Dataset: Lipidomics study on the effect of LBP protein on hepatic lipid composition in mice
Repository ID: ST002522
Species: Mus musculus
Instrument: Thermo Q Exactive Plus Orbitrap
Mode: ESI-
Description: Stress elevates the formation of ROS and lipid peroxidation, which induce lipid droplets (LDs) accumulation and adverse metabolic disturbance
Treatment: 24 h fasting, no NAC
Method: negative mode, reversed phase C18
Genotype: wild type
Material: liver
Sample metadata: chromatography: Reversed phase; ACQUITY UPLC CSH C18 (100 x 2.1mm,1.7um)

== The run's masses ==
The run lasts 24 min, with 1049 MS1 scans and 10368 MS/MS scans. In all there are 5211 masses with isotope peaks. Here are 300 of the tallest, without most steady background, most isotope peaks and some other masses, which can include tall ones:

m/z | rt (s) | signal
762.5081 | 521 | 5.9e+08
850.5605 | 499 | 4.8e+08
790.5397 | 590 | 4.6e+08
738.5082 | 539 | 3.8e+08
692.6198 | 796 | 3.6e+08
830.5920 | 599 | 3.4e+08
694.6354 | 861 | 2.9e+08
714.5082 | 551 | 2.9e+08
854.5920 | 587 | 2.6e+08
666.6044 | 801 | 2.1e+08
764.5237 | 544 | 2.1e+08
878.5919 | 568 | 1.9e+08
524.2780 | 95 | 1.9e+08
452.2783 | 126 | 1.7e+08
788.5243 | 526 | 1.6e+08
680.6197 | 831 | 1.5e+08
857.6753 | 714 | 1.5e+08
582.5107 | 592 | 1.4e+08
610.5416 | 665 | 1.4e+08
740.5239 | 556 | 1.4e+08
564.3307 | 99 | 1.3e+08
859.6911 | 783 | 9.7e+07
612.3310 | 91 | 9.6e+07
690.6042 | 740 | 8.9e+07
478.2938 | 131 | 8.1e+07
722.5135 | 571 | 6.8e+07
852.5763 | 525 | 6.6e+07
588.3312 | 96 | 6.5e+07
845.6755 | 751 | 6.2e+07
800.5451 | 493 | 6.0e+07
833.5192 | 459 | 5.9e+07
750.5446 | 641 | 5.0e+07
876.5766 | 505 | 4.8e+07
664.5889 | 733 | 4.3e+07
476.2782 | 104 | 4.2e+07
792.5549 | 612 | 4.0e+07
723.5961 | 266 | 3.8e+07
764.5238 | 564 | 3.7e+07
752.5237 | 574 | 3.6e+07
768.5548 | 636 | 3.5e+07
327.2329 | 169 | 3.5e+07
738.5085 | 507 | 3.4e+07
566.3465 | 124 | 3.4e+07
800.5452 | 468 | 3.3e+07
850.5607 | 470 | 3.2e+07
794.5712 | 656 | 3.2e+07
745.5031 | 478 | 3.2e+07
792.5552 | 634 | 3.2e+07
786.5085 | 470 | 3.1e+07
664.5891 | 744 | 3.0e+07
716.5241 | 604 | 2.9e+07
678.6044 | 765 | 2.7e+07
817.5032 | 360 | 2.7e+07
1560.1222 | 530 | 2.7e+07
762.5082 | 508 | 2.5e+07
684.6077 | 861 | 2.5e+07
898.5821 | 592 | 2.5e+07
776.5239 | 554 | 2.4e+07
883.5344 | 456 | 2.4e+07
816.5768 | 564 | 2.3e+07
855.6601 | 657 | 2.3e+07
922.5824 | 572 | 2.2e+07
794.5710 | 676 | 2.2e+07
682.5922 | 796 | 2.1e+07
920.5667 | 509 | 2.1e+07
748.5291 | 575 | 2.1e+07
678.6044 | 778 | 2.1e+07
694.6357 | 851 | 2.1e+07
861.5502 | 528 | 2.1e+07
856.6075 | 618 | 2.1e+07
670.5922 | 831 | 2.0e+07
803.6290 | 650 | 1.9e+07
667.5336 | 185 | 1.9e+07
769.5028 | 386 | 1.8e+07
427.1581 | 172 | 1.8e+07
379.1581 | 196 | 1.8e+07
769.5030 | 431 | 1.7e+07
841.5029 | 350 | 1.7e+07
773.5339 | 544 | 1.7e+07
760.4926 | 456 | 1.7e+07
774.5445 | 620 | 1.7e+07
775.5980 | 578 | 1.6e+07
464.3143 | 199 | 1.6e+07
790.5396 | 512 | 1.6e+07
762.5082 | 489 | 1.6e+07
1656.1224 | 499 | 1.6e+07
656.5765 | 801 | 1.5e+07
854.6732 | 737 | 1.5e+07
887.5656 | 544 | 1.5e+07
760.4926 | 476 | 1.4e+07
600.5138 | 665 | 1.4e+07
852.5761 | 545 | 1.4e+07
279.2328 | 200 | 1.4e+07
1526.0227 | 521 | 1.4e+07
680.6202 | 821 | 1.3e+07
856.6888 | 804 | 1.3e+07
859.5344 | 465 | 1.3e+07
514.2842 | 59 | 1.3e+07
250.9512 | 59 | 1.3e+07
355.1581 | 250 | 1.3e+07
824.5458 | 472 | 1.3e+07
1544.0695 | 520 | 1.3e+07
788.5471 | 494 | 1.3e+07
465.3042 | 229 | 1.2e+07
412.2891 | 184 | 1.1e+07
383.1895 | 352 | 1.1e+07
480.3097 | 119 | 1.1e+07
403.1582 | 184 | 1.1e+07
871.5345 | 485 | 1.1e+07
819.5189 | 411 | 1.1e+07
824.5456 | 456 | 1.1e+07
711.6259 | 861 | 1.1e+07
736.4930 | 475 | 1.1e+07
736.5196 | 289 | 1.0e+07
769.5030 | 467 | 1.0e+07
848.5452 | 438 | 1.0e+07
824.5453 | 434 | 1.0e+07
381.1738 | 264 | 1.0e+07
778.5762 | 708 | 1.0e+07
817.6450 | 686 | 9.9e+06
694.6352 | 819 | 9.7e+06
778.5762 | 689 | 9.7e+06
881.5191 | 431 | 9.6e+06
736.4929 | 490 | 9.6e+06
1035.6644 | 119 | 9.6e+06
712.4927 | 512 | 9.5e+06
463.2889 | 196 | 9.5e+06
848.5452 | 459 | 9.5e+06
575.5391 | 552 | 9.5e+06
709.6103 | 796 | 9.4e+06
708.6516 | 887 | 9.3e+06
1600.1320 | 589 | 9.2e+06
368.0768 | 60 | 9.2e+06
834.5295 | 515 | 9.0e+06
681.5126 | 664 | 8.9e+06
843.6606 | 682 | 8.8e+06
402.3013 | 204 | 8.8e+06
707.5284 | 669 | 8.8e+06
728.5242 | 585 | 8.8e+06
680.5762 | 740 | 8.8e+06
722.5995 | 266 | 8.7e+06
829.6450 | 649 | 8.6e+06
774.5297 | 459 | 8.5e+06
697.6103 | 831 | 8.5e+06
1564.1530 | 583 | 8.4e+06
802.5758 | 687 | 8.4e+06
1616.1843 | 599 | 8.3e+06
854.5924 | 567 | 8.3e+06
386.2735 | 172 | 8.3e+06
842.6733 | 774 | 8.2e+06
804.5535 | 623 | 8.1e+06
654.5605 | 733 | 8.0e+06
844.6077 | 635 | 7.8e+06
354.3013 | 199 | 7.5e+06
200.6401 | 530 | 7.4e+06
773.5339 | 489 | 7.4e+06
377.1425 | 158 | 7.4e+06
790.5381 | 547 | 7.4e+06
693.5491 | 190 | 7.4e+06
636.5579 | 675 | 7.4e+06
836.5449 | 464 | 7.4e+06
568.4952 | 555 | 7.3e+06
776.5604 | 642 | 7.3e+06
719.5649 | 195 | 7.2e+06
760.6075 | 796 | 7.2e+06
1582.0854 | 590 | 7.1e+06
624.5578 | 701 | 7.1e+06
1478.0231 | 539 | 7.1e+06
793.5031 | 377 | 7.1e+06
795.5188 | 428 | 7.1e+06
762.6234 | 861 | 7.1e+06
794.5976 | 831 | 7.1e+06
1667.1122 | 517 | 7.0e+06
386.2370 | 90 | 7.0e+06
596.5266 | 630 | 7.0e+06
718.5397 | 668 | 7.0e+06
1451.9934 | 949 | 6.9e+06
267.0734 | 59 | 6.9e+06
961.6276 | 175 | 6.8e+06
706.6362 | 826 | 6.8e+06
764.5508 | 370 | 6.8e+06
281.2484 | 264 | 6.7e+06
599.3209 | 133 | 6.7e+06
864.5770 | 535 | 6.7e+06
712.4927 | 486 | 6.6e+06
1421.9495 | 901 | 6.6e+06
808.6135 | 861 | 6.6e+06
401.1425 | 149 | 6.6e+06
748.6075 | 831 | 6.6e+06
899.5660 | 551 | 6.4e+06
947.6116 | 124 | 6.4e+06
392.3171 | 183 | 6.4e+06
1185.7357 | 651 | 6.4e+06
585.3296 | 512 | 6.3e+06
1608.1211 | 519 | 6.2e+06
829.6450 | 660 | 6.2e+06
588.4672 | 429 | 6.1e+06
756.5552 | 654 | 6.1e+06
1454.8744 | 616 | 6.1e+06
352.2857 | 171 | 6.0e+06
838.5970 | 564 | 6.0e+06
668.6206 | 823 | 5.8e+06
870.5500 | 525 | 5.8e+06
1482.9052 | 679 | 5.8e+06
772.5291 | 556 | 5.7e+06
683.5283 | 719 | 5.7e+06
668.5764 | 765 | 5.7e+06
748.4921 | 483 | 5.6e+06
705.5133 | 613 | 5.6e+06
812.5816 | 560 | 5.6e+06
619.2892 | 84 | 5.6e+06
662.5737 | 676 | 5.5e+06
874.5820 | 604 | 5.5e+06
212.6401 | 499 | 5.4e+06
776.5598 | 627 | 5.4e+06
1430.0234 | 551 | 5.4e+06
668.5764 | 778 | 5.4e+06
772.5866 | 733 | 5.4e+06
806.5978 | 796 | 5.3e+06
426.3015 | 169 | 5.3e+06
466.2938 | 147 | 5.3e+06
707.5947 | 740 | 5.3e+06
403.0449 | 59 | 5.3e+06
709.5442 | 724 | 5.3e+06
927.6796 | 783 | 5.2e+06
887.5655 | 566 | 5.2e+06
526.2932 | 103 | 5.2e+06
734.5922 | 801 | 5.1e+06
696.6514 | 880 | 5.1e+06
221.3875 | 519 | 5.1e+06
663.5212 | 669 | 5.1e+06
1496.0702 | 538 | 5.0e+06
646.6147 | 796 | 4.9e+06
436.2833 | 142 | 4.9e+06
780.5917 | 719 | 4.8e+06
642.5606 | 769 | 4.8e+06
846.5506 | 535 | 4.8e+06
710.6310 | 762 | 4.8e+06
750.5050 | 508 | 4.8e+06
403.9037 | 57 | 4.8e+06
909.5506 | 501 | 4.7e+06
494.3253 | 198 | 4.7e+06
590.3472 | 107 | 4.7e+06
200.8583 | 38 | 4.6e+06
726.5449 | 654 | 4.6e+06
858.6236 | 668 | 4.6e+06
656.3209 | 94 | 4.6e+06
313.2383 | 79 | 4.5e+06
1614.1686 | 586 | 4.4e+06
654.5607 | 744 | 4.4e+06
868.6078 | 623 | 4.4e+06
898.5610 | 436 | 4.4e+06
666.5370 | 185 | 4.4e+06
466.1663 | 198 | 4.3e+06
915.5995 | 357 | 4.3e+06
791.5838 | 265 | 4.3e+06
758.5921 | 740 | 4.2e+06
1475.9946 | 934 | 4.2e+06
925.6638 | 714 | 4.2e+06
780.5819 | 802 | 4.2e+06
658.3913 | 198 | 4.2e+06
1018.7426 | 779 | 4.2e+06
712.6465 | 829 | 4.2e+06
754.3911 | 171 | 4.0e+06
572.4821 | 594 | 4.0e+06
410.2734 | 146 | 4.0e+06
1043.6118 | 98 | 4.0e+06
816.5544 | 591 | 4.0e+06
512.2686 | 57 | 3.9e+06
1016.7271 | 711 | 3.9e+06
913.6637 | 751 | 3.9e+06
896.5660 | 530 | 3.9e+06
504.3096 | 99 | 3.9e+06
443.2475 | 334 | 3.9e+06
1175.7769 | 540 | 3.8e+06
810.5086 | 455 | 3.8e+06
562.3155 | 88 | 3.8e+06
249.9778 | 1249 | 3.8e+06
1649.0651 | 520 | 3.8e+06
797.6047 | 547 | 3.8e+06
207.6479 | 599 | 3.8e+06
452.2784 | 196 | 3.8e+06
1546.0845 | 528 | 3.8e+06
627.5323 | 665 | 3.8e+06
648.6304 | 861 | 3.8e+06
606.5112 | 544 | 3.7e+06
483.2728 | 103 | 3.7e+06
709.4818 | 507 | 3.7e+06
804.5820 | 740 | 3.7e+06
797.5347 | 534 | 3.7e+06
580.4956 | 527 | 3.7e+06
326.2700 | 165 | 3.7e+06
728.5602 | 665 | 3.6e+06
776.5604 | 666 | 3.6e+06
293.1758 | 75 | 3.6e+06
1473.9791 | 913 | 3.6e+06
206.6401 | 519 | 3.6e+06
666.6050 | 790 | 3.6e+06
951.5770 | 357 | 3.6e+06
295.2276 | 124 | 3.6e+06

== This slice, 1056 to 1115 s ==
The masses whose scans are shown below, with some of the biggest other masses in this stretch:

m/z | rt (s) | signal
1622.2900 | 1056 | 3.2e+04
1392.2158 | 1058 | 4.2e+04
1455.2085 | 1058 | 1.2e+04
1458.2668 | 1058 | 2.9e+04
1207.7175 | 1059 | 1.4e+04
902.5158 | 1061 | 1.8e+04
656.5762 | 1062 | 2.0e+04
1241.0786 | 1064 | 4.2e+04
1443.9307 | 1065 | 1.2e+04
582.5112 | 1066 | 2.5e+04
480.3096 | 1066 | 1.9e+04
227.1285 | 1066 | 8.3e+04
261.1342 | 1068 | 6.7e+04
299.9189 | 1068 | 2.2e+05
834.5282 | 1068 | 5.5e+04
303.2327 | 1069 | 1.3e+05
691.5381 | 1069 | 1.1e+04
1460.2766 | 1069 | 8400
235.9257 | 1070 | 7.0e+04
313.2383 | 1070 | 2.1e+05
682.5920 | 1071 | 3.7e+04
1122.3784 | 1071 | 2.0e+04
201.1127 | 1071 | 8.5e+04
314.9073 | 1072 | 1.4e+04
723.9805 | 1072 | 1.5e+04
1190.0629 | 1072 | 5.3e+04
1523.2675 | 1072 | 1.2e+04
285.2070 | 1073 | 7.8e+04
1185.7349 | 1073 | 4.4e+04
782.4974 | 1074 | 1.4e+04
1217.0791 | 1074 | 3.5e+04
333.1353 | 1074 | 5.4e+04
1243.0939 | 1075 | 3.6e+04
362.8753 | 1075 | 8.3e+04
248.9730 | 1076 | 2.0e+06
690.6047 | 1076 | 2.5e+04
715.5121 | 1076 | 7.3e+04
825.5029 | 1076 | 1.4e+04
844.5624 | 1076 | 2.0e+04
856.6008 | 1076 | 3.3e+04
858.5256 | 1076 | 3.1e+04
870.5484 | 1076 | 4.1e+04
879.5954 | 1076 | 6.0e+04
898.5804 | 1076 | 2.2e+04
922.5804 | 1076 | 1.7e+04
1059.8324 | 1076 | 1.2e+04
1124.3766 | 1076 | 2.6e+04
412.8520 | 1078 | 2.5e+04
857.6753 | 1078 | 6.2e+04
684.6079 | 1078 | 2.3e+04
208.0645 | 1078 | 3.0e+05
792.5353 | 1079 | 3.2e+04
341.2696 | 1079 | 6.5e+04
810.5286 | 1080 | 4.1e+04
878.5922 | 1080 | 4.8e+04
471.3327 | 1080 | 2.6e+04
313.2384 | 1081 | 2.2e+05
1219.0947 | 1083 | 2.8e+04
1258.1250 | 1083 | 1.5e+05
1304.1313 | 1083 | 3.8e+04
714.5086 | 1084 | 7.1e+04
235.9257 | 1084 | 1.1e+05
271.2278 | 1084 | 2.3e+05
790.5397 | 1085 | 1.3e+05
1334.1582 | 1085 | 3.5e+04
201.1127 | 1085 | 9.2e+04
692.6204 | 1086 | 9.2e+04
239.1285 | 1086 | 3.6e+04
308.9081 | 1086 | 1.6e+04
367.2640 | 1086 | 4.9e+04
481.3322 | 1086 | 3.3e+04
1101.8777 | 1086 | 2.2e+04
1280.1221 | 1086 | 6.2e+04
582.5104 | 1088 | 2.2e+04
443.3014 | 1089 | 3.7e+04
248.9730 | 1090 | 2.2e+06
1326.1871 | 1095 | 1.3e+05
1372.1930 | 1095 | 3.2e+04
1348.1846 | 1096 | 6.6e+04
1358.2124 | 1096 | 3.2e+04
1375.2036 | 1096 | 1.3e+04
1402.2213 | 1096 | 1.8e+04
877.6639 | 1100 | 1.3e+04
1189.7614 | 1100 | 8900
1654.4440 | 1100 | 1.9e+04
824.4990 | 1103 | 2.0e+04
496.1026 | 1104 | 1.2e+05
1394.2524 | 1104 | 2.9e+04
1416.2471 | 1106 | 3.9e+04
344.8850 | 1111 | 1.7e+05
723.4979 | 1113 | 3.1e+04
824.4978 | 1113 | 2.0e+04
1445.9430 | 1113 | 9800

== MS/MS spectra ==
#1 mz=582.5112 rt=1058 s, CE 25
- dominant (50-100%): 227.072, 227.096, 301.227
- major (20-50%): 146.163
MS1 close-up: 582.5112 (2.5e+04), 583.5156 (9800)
Ion formula probably C35H68NO5-. A better scan would help confirm this.

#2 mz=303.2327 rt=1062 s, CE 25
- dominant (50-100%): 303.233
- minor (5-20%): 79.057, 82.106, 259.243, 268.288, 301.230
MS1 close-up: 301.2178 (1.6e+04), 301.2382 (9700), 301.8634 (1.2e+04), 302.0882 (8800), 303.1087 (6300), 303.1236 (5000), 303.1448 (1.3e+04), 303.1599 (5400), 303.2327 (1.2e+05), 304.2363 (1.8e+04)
The ion is C20H31O2-. A better scan would help confirm this.

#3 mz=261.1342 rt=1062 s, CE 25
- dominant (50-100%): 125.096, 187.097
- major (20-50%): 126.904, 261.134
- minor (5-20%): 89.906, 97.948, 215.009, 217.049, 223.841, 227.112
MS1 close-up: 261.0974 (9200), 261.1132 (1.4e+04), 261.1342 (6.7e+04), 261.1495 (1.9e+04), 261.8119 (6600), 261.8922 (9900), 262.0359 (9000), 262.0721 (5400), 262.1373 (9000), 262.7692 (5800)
The ion is C12H21O6-. A better scan would help confirm this.

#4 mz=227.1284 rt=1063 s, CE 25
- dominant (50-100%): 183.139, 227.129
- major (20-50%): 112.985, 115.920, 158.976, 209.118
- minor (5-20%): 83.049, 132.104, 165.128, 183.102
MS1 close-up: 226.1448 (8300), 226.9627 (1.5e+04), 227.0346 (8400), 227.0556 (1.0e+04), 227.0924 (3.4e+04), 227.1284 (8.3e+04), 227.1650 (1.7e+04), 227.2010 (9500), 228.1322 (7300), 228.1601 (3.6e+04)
A weak lead: FA 12:2;O2, C12H20O4, [M-H]-. The spectrum may be mixed.
Peak assignments: m/z 227.129 C12H19O4- (precursor) | m/z 209.118 C12H17O3- loss of H2O | m/z 183.139 C11H19O2- loss of CO2 | m/z 183.102 C10H15O3- loss of C2H4O | m/z 165.128 C11H17O- loss of CH2O3

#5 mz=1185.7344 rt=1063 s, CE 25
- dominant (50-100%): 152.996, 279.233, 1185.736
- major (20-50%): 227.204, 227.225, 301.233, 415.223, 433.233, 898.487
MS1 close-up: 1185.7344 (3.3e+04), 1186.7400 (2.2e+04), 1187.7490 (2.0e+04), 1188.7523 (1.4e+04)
Ion formula probably C63H111O16P2-. A better scan would help confirm this.

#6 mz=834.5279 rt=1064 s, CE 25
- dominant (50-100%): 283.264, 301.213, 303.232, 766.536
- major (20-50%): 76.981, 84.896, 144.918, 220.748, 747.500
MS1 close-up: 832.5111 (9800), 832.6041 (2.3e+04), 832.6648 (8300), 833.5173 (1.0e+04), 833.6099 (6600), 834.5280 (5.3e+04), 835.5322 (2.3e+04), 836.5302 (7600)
Ion formula probably C46H77NO10P-.

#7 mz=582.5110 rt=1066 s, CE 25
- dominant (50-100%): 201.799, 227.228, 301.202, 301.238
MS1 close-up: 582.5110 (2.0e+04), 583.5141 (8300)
The ion is C35H68NO5-. Much of the strong signal is not assigned to this ion.

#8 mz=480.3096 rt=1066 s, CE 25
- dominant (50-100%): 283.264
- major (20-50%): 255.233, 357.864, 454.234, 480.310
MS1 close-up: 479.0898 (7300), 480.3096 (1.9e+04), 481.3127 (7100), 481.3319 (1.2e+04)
A weak lead: LPE 18:0, C23H48NO7P, [M-H]-.
Peak assignments: m/z 480.310 C23H47NO7P- (precursor) | m/z 283.264 C18H35O2- | m/z 255.233 C16H31O2-

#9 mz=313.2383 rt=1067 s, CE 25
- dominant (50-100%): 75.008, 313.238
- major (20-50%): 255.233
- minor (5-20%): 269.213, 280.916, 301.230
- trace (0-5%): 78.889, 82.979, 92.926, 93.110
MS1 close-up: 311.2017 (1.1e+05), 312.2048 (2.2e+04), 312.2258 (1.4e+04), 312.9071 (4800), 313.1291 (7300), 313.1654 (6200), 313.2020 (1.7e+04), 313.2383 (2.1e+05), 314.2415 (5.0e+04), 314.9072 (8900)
Likely formula C18H34O4 ([M-H]-, ion C18H33O4-).

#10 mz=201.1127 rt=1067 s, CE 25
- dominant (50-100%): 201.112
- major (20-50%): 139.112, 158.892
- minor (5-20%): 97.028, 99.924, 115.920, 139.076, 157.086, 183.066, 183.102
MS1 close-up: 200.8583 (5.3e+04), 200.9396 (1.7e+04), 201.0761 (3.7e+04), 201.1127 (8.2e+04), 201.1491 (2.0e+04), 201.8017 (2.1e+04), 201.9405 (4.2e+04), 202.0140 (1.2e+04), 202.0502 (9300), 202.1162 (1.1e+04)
The ion is C10H17O4-. The spectrum may be mixed.

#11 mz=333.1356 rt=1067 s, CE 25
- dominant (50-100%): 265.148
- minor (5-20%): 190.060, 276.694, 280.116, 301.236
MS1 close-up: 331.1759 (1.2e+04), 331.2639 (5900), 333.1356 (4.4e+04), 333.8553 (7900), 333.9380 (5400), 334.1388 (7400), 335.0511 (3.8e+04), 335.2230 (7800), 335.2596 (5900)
[M-H+HCOONa]- of C12H26O4S; probably Dodecyl sulfate, CCCCCCCCCCCCOS(=O)(=O)O or a near isomer. Another ion of the same compound would help confirm this.
Peak assignments: m/z 265.148 C12H25O4S- loss of CHNaO2

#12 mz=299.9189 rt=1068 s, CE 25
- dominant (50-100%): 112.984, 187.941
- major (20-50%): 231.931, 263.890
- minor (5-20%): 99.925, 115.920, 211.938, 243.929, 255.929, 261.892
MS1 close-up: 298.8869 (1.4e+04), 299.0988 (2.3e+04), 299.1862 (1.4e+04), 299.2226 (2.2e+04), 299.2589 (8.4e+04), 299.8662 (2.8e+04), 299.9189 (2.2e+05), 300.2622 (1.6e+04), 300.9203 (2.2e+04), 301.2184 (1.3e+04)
Likely inorganic or metal-containing ion.

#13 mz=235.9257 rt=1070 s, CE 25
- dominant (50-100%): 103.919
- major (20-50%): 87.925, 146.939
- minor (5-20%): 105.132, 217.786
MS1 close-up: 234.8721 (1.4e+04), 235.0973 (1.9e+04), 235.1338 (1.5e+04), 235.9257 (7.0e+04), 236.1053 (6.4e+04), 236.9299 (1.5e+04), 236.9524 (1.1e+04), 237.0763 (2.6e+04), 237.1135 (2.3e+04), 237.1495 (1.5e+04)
Likely inorganic or metal-containing ion. The spectrum may be mixed.

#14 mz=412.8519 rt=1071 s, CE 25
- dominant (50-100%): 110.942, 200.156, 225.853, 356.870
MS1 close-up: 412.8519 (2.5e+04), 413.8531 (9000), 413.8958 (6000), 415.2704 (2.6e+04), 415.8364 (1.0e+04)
Likely inorganic or metal-containing ion.

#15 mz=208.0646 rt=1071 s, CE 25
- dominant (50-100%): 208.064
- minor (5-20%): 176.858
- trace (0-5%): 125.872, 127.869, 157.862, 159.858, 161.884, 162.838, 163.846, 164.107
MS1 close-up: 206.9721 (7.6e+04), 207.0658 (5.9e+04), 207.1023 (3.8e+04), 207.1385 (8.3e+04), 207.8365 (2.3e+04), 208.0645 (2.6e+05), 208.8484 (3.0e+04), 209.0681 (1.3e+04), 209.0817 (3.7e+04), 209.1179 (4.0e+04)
Likely inorganic or metal-containing ion.

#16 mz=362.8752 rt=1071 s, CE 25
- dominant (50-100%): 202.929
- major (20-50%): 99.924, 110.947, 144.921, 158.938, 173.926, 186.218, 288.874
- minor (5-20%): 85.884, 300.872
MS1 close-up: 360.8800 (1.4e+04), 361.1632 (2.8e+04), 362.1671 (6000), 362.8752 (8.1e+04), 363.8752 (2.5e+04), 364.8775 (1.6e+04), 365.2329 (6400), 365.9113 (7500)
Likely inorganic or metal-containing ion.

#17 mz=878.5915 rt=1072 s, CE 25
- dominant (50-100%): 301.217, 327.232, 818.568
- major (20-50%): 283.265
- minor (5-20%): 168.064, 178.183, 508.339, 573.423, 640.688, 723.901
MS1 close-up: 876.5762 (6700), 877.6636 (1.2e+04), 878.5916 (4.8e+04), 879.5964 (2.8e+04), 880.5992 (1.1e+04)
Level 3: PC 18:0_22:6 | C48H84NO8P | [M+HCOO]-.
Peak assignments: m/z 818.568 C47H81NO8P- loss of C2H4O2 | m/z 508.339 C29H48O7-• | m/z 327.232 C22H31O2- | m/z 301.217 C20H29O2-

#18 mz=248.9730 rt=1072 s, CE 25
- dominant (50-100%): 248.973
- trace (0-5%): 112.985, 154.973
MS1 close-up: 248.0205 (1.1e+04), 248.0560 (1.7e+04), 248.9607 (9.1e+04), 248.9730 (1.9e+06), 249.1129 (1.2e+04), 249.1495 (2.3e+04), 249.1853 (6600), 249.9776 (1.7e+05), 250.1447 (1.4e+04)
Likely inorganic or metal-containing ion. A better scan would help confirm this.

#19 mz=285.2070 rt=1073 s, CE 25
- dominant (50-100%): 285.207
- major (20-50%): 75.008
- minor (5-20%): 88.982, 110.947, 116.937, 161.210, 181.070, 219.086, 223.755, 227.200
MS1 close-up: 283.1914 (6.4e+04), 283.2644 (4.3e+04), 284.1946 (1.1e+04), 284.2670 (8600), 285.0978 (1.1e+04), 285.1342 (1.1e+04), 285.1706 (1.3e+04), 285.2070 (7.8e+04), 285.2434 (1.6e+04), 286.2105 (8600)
Ion formula probably C16H29O4-. A better scan would help confirm this.

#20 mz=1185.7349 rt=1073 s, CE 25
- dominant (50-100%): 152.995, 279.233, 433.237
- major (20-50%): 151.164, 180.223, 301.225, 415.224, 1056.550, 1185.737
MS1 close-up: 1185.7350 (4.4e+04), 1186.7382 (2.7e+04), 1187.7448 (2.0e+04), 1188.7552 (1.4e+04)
Likely formula C63H112O16P2 ([M-H]-, ion C63H111O16P2-).
Peak assignments: m/z 1185.737 C63H111O16P2- (precursor) | m/z 433.237 C28H33O4- | m/z 415.224 C21H36O6P- | m/z 279.233 C18H31O2- | m/z 152.995 C3H6O5P-

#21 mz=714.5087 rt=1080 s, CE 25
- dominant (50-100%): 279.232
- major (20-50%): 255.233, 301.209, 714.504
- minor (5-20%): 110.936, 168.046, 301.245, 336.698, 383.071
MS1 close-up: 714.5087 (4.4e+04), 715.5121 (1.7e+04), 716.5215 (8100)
Likely formula C39H74NO8P ([M-H]-, ion C39H73NO8P-).
Peak assignments: m/z 714.504 C39H73NO8P- (precursor) | m/z 279.232 C18H31O2- | m/z 255.233 C16H31O2- | m/z 168.046 C11H6NO-

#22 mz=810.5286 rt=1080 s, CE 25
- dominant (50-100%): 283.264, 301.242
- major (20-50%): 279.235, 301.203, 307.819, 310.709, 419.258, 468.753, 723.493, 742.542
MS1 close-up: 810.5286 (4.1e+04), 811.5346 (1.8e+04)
Ion formula probably C44H77NO10P-.

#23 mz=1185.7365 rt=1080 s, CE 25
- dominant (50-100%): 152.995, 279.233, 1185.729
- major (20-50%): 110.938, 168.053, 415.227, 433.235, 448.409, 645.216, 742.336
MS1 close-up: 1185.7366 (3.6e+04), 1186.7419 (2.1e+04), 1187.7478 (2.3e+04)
Ion formula probably C63H111O16P2-.

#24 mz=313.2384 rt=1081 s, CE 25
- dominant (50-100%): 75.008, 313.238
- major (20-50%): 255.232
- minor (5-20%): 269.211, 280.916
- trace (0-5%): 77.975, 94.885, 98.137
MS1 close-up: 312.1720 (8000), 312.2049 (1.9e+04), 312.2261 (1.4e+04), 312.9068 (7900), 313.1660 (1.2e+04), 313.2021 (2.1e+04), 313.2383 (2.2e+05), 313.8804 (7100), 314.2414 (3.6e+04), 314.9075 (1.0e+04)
The ion is C18H33O4-. A better scan would help confirm this.

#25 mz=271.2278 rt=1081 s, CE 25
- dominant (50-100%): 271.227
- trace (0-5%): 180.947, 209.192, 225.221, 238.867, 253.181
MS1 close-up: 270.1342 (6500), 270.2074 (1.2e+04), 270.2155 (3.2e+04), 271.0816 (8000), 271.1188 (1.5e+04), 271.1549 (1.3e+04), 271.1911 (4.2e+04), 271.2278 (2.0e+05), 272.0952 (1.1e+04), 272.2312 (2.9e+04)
Ion formula probably C16H31O3-.

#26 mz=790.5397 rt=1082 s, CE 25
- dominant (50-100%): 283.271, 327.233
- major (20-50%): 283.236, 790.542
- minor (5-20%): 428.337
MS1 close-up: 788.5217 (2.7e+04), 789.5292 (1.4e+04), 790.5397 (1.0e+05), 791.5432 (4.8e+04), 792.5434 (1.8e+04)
Likely formula C45H78NO8P ([M-H]-, ion C45H77NO8P-).
Peak assignments: m/z 790.542 C45H77NO8P- (precursor) | m/z 428.337 C24H46NO5- | m/z 327.233 C22H31O2-

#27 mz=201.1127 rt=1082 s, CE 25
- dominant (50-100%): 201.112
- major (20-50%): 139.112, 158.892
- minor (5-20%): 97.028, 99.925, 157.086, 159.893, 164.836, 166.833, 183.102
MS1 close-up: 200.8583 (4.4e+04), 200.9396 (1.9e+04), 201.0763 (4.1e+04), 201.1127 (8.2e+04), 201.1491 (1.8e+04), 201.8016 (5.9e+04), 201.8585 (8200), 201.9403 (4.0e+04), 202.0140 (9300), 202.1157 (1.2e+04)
The ion is C10H17O4-. The spectrum may be mixed.

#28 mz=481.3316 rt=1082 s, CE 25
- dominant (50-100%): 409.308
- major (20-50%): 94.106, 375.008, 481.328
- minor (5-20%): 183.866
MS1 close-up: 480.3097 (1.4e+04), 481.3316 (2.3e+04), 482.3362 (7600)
Ion formula probably C31H45O4-. A better scan would help confirm this.

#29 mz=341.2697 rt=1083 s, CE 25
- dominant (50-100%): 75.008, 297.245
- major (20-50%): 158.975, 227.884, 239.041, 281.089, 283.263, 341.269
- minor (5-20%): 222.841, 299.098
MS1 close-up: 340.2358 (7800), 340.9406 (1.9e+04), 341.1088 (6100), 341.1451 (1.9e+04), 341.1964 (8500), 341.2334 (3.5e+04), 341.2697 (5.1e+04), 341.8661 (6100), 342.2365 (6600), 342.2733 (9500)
Ion formula probably C20H37O4-. Another ion of the same compound would help confirm this. The spectrum may be mixed.

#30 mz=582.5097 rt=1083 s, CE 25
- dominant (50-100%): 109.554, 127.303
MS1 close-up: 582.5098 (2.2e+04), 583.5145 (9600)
Ion formula probably C35H68NO5-. A better scan would help confirm this. Much of the strong signal is not assigned to this ion.

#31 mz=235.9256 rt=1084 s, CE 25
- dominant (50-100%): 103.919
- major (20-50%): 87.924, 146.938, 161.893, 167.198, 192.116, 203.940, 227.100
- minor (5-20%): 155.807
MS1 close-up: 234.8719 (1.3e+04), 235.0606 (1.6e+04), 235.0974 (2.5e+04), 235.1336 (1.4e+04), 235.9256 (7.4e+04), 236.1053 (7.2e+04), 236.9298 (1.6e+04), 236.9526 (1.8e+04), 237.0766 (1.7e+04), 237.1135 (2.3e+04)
Likely inorganic or metal-containing ion. The spectrum may be mixed.

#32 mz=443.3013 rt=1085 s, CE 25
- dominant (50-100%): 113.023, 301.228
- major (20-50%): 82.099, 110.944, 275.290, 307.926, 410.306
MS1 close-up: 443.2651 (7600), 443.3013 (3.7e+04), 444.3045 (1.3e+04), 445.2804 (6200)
Ion formula probably C24H43O7-. A better scan would help confirm this. Much of the strong signal is not assigned to this ion.

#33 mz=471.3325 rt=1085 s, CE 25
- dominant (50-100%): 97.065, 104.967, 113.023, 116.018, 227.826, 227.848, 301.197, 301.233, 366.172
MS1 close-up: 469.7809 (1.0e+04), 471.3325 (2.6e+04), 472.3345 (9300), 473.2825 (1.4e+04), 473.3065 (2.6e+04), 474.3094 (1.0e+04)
The ion is C26H47O7-. A better scan would help confirm this. Much of the strong signal is not assigned to this ion.

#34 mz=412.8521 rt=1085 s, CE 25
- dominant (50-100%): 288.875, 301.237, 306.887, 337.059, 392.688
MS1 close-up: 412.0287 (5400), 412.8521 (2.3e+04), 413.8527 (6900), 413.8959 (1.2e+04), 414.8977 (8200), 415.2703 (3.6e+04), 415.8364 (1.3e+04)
Likely inorganic or metal-containing ion. A better scan would help confirm this.

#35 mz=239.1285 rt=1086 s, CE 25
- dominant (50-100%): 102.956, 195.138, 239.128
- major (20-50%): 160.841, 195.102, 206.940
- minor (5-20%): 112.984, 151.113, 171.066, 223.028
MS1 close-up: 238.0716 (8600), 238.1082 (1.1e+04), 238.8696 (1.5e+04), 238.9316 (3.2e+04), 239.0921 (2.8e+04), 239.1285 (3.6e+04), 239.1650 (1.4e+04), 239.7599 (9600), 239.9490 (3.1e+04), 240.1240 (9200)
Precursor loses CO2 to 195.138. The spectrum may be mixed.

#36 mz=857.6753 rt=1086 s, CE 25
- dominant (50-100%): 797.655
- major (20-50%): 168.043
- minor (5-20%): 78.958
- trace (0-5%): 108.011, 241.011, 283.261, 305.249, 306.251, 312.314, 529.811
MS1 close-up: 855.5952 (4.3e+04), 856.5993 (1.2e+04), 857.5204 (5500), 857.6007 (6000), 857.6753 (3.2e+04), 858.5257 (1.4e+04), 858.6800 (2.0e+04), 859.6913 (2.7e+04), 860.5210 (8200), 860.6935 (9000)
sphingomyelin; SM 42:2;O2; C47H93N2O6P; [M+HCOO]-.
Peak assignments: m/z 797.655 C46H90N2O6P- loss of C2H4O2 | m/z 168.043 C4H11NO4P-

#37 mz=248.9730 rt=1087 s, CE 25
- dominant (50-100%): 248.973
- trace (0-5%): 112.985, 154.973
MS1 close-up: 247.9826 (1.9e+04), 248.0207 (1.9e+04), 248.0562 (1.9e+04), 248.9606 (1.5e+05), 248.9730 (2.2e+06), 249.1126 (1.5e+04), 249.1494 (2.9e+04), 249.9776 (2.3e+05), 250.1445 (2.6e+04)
Likely inorganic or metal-containing ion. A better scan would help confirm this.

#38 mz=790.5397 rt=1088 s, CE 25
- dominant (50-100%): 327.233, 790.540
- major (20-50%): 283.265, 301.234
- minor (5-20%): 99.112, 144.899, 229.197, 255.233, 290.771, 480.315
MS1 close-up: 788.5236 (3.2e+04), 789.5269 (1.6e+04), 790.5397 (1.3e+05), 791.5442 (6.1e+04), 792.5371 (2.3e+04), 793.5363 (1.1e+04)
Likely formula C45H78NO8P ([M-H]-, ion C45H77NO8P-). Class: Glycerophospholipids.
Peak assignments: m/z 790.540 C45H77NO8P- (precursor) | m/z 327.233 C22H31O2- | m/z 283.265 C18H35O2- | m/z 255.233 C16H31O2- | m/z 229.197 C17H25-

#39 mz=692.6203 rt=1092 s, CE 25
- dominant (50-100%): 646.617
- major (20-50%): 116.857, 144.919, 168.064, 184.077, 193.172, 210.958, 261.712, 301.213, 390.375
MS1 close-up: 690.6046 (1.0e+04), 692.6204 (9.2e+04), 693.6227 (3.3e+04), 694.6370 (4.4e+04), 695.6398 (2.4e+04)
The ion is C43H82NO5-. Much of the strong signal is not assigned to this ion.

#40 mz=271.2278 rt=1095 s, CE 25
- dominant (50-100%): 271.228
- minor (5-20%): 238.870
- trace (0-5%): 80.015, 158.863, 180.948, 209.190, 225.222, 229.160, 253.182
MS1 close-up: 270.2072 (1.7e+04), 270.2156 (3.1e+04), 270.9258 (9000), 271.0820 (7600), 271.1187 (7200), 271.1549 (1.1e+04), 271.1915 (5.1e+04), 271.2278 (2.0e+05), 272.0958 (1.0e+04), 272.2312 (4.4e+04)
The ion is C16H31O3-. A better scan would help confirm this.

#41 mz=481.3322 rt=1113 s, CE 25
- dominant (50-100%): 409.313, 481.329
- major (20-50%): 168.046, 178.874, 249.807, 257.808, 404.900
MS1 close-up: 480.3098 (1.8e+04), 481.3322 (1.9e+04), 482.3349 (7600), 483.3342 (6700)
Ion formula probably C31H45O4-. A better scan would help confirm this.

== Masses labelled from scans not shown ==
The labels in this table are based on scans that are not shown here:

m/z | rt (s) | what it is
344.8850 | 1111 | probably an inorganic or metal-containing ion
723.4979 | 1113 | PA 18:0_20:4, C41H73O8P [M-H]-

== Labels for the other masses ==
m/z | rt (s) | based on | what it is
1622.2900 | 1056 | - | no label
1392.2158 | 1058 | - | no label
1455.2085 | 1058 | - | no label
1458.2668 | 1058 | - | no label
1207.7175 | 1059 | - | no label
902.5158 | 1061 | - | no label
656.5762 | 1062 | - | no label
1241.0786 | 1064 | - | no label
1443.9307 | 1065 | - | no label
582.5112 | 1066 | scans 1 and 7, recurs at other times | tentatively C35H68NO5- (perhaps background, or a peak's tail)
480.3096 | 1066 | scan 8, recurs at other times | tentatively LPE 18:0, C23H48NO7P [M-H]- (perhaps background, or a peak's tail)
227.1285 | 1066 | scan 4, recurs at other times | tentatively FA 12:2;O2, C12H20O4 [M-H]- (the spectrum may be mixed) (perhaps background, or a peak's tail)
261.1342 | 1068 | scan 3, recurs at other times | probably C12H21O6- (perhaps background, or a peak's tail)
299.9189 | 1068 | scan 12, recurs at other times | probably an inorganic or metal-containing ion (perhaps background, or a peak's tail)
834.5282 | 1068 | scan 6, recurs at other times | tentatively C46H77NO10P- (perhaps background, or a peak's tail)
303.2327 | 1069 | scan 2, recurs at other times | probably C20H31O2- (perhaps background, or a peak's tail)
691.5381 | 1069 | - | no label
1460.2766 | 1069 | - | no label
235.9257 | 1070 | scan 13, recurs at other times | probably an inorganic or metal-containing ion (perhaps background, or a peak's tail)
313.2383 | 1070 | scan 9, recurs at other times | probably C18H34O4 [M-H]- (perhaps background, or a peak's tail)
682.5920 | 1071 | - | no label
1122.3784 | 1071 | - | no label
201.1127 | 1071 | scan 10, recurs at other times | probably C10H17O4- (the spectrum may be mixed) (perhaps background, or a peak's tail)
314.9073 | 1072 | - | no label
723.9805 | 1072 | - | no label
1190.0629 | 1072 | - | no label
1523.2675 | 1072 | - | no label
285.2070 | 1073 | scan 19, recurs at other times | tentatively C16H29O4- (perhaps background, or a peak's tail)
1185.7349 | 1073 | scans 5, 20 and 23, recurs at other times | probably C63H112O16P2 [M-H]- (perhaps background, or a peak's tail)
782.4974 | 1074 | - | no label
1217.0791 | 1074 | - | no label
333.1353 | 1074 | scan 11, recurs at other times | likely Dodecyl sulfate or an isomer, C12H26O4S [M-H+HCOONa]-, usually a lab contaminant (perhaps background, or a peak's tail)
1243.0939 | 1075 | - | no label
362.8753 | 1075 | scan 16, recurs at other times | probably an inorganic or metal-containing ion (perhaps background, or a peak's tail)
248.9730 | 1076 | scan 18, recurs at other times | probably an inorganic or metal-containing ion (perhaps background, or a peak's tail)
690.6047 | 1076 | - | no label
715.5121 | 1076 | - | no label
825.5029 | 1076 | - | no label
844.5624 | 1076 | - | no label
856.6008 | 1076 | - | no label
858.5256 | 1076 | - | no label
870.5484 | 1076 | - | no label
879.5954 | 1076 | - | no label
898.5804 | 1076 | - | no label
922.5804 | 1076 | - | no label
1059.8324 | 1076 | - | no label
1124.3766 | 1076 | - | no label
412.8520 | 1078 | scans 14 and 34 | probably an inorganic or metal-containing ion
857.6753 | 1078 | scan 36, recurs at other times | SM 42:2;O2, C47H93N2O6P [M+HCOO]- (perhaps background, or a peak's tail)
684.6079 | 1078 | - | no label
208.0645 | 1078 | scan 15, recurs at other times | probably an inorganic or metal-containing ion (perhaps background, or a peak's tail)
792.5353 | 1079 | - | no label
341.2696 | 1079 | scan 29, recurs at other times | tentatively C20H37O4- (the spectrum may be mixed) (perhaps background, or a peak's tail)
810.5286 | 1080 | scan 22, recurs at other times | tentatively C44H77NO10P- (perhaps background, or a peak's tail)
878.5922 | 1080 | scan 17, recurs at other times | PC 18:0_22:6, C48H84NO8P [M+HCOO]- (perhaps background, or a peak's tail)
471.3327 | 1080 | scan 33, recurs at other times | probably C26H47O7- (the spectrum may be mixed) (perhaps background, or a peak's tail)
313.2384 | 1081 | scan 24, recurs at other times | probably C18H33O4- (perhaps background, or a peak's tail)
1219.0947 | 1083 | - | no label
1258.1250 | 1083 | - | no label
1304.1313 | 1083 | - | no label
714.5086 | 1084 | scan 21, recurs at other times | probably C39H74NO8P [M-H]- (perhaps background, or a peak's tail)
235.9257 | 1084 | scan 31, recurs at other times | probably an inorganic or metal-containing ion (perhaps background, or a peak's tail)
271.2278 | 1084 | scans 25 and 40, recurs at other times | tentatively C16H31O3- (perhaps background, or a peak's tail)
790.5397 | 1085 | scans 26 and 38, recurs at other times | probably C45H78NO8P [M-H]- (perhaps background, or a peak's tail)
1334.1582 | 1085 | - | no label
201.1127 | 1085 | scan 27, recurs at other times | probably C10H17O4- (the spectrum may be mixed) (perhaps background, or a peak's tail)
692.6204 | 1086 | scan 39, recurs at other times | probably C43H82NO5- (the spectrum may be mixed) (perhaps background, or a peak's tail)
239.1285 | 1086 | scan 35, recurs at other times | no label (perhaps background, or a peak's tail)
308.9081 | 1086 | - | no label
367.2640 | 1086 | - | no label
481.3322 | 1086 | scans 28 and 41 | tentatively C31H45O4-
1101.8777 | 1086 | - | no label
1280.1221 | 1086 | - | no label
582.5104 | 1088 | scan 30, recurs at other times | tentatively C35H68NO5- (the spectrum may be mixed) (perhaps background, or a peak's tail)
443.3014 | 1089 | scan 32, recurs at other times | tentatively C24H43O7- (the spectrum may be mixed) (perhaps background, or a peak's tail)
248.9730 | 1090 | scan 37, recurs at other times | probably an inorganic or metal-containing ion (perhaps background, or a peak's tail)
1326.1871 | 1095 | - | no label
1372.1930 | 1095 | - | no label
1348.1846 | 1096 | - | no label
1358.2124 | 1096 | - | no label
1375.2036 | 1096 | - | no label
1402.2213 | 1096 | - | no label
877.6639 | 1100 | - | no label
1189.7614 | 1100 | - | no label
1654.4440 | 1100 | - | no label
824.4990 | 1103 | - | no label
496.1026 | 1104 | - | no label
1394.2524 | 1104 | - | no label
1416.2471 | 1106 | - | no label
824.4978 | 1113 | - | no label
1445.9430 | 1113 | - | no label